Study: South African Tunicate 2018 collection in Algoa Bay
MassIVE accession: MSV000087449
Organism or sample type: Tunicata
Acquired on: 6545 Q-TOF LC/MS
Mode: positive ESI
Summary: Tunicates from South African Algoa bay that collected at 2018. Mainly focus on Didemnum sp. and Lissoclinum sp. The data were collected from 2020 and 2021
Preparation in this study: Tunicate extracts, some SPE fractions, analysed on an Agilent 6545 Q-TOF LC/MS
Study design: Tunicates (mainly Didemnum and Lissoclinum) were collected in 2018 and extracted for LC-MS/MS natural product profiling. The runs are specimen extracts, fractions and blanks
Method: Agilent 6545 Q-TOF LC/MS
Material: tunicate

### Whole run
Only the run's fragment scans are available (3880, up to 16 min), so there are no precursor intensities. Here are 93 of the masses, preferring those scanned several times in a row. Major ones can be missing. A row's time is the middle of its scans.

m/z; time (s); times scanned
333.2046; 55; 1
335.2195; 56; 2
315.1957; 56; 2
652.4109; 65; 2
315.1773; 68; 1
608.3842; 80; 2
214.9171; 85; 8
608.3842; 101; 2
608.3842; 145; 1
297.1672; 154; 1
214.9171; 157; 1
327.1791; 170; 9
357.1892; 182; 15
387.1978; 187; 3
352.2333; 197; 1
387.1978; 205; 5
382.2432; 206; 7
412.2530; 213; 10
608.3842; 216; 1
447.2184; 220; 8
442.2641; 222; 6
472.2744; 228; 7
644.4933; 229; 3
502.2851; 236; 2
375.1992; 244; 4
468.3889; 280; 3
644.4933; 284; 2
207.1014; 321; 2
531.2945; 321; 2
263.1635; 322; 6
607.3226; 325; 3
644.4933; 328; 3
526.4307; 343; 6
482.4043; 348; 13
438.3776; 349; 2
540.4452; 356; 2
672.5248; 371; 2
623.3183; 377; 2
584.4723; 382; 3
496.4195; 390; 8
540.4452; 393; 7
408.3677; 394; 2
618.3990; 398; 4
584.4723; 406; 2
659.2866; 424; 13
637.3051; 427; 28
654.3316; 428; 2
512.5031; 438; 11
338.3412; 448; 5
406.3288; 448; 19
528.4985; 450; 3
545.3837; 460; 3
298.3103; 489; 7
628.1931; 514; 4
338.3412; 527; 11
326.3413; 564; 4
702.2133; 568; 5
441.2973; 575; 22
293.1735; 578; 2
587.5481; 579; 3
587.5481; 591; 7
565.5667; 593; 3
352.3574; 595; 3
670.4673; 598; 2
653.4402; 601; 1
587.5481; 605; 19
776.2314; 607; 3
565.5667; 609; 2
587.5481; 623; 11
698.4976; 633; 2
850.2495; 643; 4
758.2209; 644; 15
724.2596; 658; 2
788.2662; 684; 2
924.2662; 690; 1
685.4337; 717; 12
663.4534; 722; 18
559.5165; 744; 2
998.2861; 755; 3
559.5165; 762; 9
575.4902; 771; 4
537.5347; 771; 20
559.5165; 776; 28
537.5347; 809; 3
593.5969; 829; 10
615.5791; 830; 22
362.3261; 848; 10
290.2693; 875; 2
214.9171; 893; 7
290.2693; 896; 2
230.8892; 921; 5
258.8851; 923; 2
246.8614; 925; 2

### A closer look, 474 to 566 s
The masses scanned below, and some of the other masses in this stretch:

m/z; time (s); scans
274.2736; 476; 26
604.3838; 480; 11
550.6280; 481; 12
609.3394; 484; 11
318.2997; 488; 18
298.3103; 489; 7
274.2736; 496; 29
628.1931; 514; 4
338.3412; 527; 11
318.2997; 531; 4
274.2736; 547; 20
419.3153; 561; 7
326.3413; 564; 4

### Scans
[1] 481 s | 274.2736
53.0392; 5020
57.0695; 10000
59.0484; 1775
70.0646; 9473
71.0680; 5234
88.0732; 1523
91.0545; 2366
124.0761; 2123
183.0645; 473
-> Tentatively Lauryldiethanolamine, CCCCCCCCCCCCN(CCO)CCO or a related isomer (C16H35NO2, [M+H]+). This scan alone may not settle the call.
Assigned peaks:
- 70.0646 C4H8N+
- 59.0484 C3H7O+
- 57.0695 C4H9+
- 53.0392 C4H5+
Ranked candidates:
- Lauryldiethanolamine, CCCCCCCCCCCCN(CCO)CCO as [M+H]+ (0.35)
- Palmitic acid, CCCCCCCCCCCCCCCC(=O)O as [M+NH4]+ (0.06)
- not listed (0.59)

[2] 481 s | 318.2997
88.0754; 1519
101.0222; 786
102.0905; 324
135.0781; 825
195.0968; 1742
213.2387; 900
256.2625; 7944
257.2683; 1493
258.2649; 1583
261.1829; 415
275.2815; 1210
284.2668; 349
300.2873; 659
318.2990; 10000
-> Ion C18H40NO3+, likely [M+H]+ of C18H39NO3; structure open.
Assigned peaks:
- 318.2990 precursor
- 256.2625 C16H34NO+ loss of C2H6O2
- 102.0905 C5H12NO+
- 88.0754 C4H10NO+

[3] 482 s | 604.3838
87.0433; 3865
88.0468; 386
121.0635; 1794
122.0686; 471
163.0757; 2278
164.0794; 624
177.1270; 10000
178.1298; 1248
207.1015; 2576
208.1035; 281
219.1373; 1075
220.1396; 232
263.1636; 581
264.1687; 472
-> Likely Cc1cc(CCC(=O)OCCOCCOCCOC(=O)CCc2cc(C)c(O)c(C(C)(C)C)c2)cc(C(C)(C)C)c1O (C34H50O8, [M+NH4]+).
Assigned peaks:
- 263.1636 C16H23O3+ from *CCOC(=O)CCc1cc(C)c(O)c(C(C)(C)C)c1
- 219.1373 C14H19O2+ from *C(=O)CCc1cc(C)c(O)c(C(C)(C)C)c1
- 207.1015 C12H15O3+
- 177.1270 C12H17O+ from *Cc1cc(C)c(O)c(C(C)(C)C)c1
- 163.0757 C10H11O2+
- 87.0433 C4H7O2+
Ranked candidates for C34H50O8 [M+NH4]+:
- Cc1cc(CCC(=O)OCCOCCOCCOC(=O)CCc2cc(C)c(O)c(C(C)(C)C)c2)cc(C(C)(C)C)c1O (0.84)
- not listed (0.16)

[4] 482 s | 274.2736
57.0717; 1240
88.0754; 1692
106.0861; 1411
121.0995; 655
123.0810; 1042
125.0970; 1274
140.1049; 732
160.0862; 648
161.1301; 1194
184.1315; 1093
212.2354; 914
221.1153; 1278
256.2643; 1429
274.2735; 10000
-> Tentatively Lauryldiethanolamine, CCCCCCCCCCCCN(CCO)CCO or a related isomer (C16H35NO2, [M+H]+).

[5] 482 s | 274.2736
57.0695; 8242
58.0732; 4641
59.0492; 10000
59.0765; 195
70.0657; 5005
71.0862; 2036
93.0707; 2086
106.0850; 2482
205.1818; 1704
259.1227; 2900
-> Ion C16H36NO2+, likely [M+H]+ of C16H35NO2; structure open.
Assigned peaks:
- 93.0707 C7H9+
- 71.0862 C5H11+
- 70.0657 C4H8N+
- 59.0492 C3H7O+
- 57.0695 C4H9+
Ranked candidates:
- Lauryldiethanolamine, CCCCCCCCCCCCN(CCO)CCO as [M+H]+ (0.26)
- Methyl pentadecanoate, CCCCCCCCCCCCCCC(=O)OC as [M+NH4]+ (0.04)
- not listed (0.70)

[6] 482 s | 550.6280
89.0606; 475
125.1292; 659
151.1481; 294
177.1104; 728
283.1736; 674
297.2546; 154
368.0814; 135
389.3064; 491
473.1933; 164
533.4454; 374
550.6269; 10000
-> Best ion formula, uncertain: C38H80N+.

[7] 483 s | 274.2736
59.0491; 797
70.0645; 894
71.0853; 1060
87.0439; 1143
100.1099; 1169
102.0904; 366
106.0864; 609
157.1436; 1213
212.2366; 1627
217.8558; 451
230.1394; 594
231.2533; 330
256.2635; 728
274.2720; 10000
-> Mass differences fit H2O to 256.2635. Fragments with one fitting formula: 106.0864 C4H12NO2+, 71.0853 C5H11+, 70.0645 C4H8N+, 59.0491 C3H7O+. No confident formula. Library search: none.

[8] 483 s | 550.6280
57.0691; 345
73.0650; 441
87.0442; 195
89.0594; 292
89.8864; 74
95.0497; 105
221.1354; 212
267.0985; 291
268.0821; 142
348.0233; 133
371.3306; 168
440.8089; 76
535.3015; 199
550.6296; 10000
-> Best ion formula, uncertain: C38H80N+.

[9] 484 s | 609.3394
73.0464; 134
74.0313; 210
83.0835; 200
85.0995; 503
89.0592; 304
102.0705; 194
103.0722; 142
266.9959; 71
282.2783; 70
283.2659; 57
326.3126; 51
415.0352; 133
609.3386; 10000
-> Best ion formula, uncertain: C34H50NaO8+. This scan alone may not settle the call.

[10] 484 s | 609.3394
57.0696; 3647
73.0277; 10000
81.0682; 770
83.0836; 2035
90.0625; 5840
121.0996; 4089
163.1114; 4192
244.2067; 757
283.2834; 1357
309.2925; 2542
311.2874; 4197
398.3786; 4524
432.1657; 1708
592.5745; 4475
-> Best ion formula, uncertain: C34H50NaO8+. This scan alone may not settle the call. Some main peaks are unassigned, so the spectrum may be mixed.

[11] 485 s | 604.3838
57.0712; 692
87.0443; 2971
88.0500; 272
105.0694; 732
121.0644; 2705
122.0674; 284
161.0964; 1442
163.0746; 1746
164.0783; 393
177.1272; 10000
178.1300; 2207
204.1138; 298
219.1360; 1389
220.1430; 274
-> Likely Cc1cc(CCC(=O)OCCOCCOCCOC(=O)CCc2cc(C)c(O)c(C(C)(C)C)c2)cc(C(C)(C)C)c1O (C34H50O8, [M+NH4]+).
Assigned peaks:
- 177.1272 C12H17O+ from *Cc1cc(C)c(O)c(C(C)(C)C)c1
- 163.0746 C10H11O2+
- 161.0964 C11H13O+
- 121.0644 C8H9O+
- 105.0694 C8H9+
- 87.0443 C4H7O2+
Ranked candidates for C34H50O8 [M+NH4]+:
- Cc1cc(CCC(=O)OCCOCCOCCOC(=O)CCc2cc(C)c(O)c(C(C)(C)C)c2)cc(C(C)(C)C)c1O (0.72)
- Cc1cc(CCC(=O)OCCOCCOCCOC(=O)CCc2cc(C)c(O)c(C(C)(C)C)c2)cc(CC(C)C)c1O (0.03)
- not listed (0.25)

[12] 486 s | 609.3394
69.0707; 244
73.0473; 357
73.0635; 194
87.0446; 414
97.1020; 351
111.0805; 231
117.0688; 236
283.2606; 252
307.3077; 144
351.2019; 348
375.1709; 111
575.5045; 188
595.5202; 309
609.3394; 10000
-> Best ion formula, uncertain: C34H50NaO8+. This scan alone may not settle the call.

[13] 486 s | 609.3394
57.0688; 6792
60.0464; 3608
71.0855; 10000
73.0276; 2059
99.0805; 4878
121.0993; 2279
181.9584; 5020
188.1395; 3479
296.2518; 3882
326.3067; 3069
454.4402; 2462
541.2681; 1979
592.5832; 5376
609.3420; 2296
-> Best ion formula, uncertain: C34H50NaO8+. This scan alone may not settle the call.

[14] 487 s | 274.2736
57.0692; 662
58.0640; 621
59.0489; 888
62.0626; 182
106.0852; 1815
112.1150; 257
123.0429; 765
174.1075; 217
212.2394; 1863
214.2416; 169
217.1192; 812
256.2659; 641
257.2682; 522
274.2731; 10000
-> Ion C16H36NO2+, likely [M+H]+ of C16H35NO2; structure open.

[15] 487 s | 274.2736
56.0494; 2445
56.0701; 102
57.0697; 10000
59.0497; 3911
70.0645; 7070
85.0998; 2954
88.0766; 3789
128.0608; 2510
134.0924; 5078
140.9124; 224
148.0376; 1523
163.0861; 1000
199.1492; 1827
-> Ion C16H36NO2+, likely [M+H]+ of C16H35NO2; structure open. This scan alone may not settle the call.
Assigned peaks:
- 88.0766 C4H10NO+
- 70.0645 C4H8N+
- 59.0497 C3H7O+
- 57.0697 C4H9+
- 56.0494 C3H6N+
Ranked candidates for C16H35NO2 [M+H]+:
- Lauryldiethanolamine, CCCCCCCCCCCCN(CCO)CCO (0.39)
- not listed (0.61)

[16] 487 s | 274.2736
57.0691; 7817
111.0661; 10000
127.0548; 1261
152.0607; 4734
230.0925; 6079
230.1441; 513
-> Best ion formula, uncertain: C16H36NO2+. Some main peaks are unassigned, so the spectrum may be mixed.

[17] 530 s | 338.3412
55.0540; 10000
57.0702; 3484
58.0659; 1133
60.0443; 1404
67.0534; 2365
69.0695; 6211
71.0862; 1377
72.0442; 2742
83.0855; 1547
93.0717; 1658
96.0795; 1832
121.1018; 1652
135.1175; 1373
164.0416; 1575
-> Ion C22H44NO+, likely [M+H]+ of C22H43NO; structure open.
Assigned peaks:
- 135.1175 C10H15+
- 121.1018 C9H13+
- 83.0855 C6H11+
- 72.0442 C3H6NO+
- 71.0862 C5H11+
- 69.0695 C5H9+
- 67.0534 C5H7+
- 60.0443 C2H6NO+
- 58.0659 C3H8N+
- 57.0702 C4H9+
- 55.0540 C4H7+

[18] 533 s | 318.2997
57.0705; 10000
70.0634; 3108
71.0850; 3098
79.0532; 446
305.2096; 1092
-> The ion is C18H40NO3+.
Assigned peaks:
- 79.0532 C6H7+
- 71.0850 C5H11+
- 57.0705 C4H9+
Ranked candidates for C18H36O3 [M+NH4]+:
- 2-hydroxyoctadecanoate, CCCCCCCCCCCCCCCCC(O)C(=O)O (0.25)
- 10(S)-Hydroxyoctadecanoic acid, CCCCCCCCC(O)CCCCCCCCC(=O)O (0.11)
- 6-hydroxyhexyl dodecanoate, CCCCCCCCCCCC(=O)OCCCCCCO (0.11)
- ethyl 11-hydroxyhexadecanoate, CCCCCC(O)CCCCCCCCCC(=O)OCC (0.08)
- CCCCCCCCOC(=O)CCCCCCCCCO (in silico) (0.03)
- not listed (0.42)

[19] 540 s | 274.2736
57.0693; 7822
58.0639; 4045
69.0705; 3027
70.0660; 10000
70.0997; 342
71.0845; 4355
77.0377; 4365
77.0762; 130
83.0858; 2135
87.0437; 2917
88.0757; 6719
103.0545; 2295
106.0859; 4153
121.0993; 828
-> The ion is C16H36NO2+.
Assigned peaks:
- 87.0437 C4H7O2+
- 83.0858 C6H11+
- 69.0705 C5H9+
- 57.0693 C4H9+

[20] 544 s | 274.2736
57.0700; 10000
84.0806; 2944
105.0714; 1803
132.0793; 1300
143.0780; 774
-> The ion is C16H36NO2+.
Assigned peaks:
- 57.0700 C4H9+

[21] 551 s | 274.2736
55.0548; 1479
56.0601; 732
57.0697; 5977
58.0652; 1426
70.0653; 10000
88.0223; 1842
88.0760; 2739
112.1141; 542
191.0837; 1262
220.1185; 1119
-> The ion is C16H36NO2+.
Assigned peaks:
- 57.0697 C4H9+
- 55.0548 C4H7+

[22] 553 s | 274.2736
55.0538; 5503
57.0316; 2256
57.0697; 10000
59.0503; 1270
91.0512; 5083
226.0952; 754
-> The ion is C16H36NO2+.
Assigned peaks:
- 57.0697 C4H9+
- 55.0538 C4H7+

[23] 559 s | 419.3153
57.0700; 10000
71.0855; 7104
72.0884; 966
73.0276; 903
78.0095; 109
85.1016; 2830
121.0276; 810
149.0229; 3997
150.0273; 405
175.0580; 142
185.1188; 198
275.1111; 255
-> Neutral formula C26H42O4 ([M+H]+); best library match Diisononyl phthalate, SMILES C(CCCCCC(C)C)OC(=O)c1ccccc1C(=O)OCCCCCCC(C)C. Regioisomers cannot be ruled out by MS2.
Assigned peaks:
- 149.0229 C8H5O3+
- 121.0276 C7H5O2+
- 85.1016 C6H13+
- 71.0855 C5H11+
- 57.0700 C4H9+

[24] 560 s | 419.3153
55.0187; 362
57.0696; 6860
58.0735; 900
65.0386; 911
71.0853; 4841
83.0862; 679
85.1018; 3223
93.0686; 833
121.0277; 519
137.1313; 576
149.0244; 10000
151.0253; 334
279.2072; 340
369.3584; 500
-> Neutral formula C26H42O4 ([M+H]+); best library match Diisononyl phthalate, SMILES CC(C)CCCCCCOC(=O)c1ccccc1C(=O)OCCCCCCC(C)C. Ambiguous: Maxacalcitol (C=C1C(=CC=C2CCCC3(C)C2CCC3C(C)OCCC(C)(C)O)CC(O)CC1O) fits too.
Assigned peaks:
- 85.1018 C6H13+
- 71.0853 C5H11+
- 65.0386 C5H5+
- 57.0696 C4H9+

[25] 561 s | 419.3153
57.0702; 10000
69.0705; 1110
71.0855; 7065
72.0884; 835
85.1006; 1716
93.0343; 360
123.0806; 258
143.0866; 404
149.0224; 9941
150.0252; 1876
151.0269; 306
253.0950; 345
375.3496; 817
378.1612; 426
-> Formula only (level 4): C26H42O4, [M+H]+.
Assigned peaks:
- 149.0224 C8H5O3+
- 85.1006 C6H13+
- 71.0855 C5H11+
- 69.0705 C5H9+
- 57.0702 C4H9+

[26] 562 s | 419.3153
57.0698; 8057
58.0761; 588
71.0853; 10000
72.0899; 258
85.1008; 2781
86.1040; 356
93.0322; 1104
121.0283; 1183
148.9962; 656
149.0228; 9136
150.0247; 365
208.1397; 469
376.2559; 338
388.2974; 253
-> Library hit: Diisononyl phthalate; C26H42O4; [M+H]+; CC(C)CCCCCCOC(=O)c1ccccc1C(=O)OCCCCCCC(C)C. Isomers are not excluded.
Assigned peaks:
- 149.0228 C8H5O3+
- 121.0283 C7H5O2+
- 85.1008 C6H13+
- 71.0853 C5H11+
- 57.0698 C4H9+

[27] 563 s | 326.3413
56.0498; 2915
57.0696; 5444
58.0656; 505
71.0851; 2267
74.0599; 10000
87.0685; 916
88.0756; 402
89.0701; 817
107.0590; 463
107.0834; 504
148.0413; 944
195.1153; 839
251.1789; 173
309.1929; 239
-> The ion is C21H44NO+.
Assigned peaks:
- 88.0756 C4H10NO+
- 74.0599 C3H8NO+
- 71.0851 C5H11+
- 58.0656 C3H8N+
- 57.0696 C4H9+
- 56.0498 C3H6N+

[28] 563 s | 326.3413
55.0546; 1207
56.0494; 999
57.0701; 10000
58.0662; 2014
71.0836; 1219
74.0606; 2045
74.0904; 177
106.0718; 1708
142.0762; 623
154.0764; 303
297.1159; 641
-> The ion is C21H44NO+.
Assigned peaks:
- 74.0606 C3H8NO+
- 57.0701 C4H9+
- 56.0494 C3H6N+
- 55.0546 C4H7+

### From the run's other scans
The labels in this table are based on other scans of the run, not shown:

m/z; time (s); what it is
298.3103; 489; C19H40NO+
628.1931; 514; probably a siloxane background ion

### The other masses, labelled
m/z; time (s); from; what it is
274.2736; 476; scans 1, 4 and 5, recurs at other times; tentatively Lauryldiethanolamine or an isomer, C16H35NO2 [M+H]+, usually a lab contaminant (perhaps background, or a peak's tail)
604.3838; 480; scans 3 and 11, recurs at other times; likely Cc1cc(CCC(=O)OCCOCCOCCOC(=O)CCc2cc(C)c(O)c(C(C)(C)C)c2)cc(C(C)(C)C)c1O, C34H50O8 [M+NH4]+, usually a lab contaminant (perhaps background, or a peak's tail)
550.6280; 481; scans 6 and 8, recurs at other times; tentatively C38H80N+ (perhaps background, or a peak's tail)
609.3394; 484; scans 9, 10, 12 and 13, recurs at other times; tentatively C34H50NaO8+ (perhaps background, or a peak's tail)
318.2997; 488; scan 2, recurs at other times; probably C18H39NO3 [M+H]+ (perhaps background, or a peak's tail)
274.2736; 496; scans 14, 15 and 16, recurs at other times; probably C16H35NO2 [M+H]+ (perhaps background, or a peak's tail)
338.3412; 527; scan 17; probably C22H43NO [M+H]+
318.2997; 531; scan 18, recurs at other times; C18H40NO3+ (perhaps background, or a peak's tail)
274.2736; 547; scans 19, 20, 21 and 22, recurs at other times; C16H36NO2+ (perhaps background, or a peak's tail)
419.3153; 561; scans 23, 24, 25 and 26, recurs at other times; putatively Diisononyl phthalate or an isomer, C26H42O4 [M+H]+, usually a lab contaminant (perhaps background, or a peak's tail)
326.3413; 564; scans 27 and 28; C21H44NO+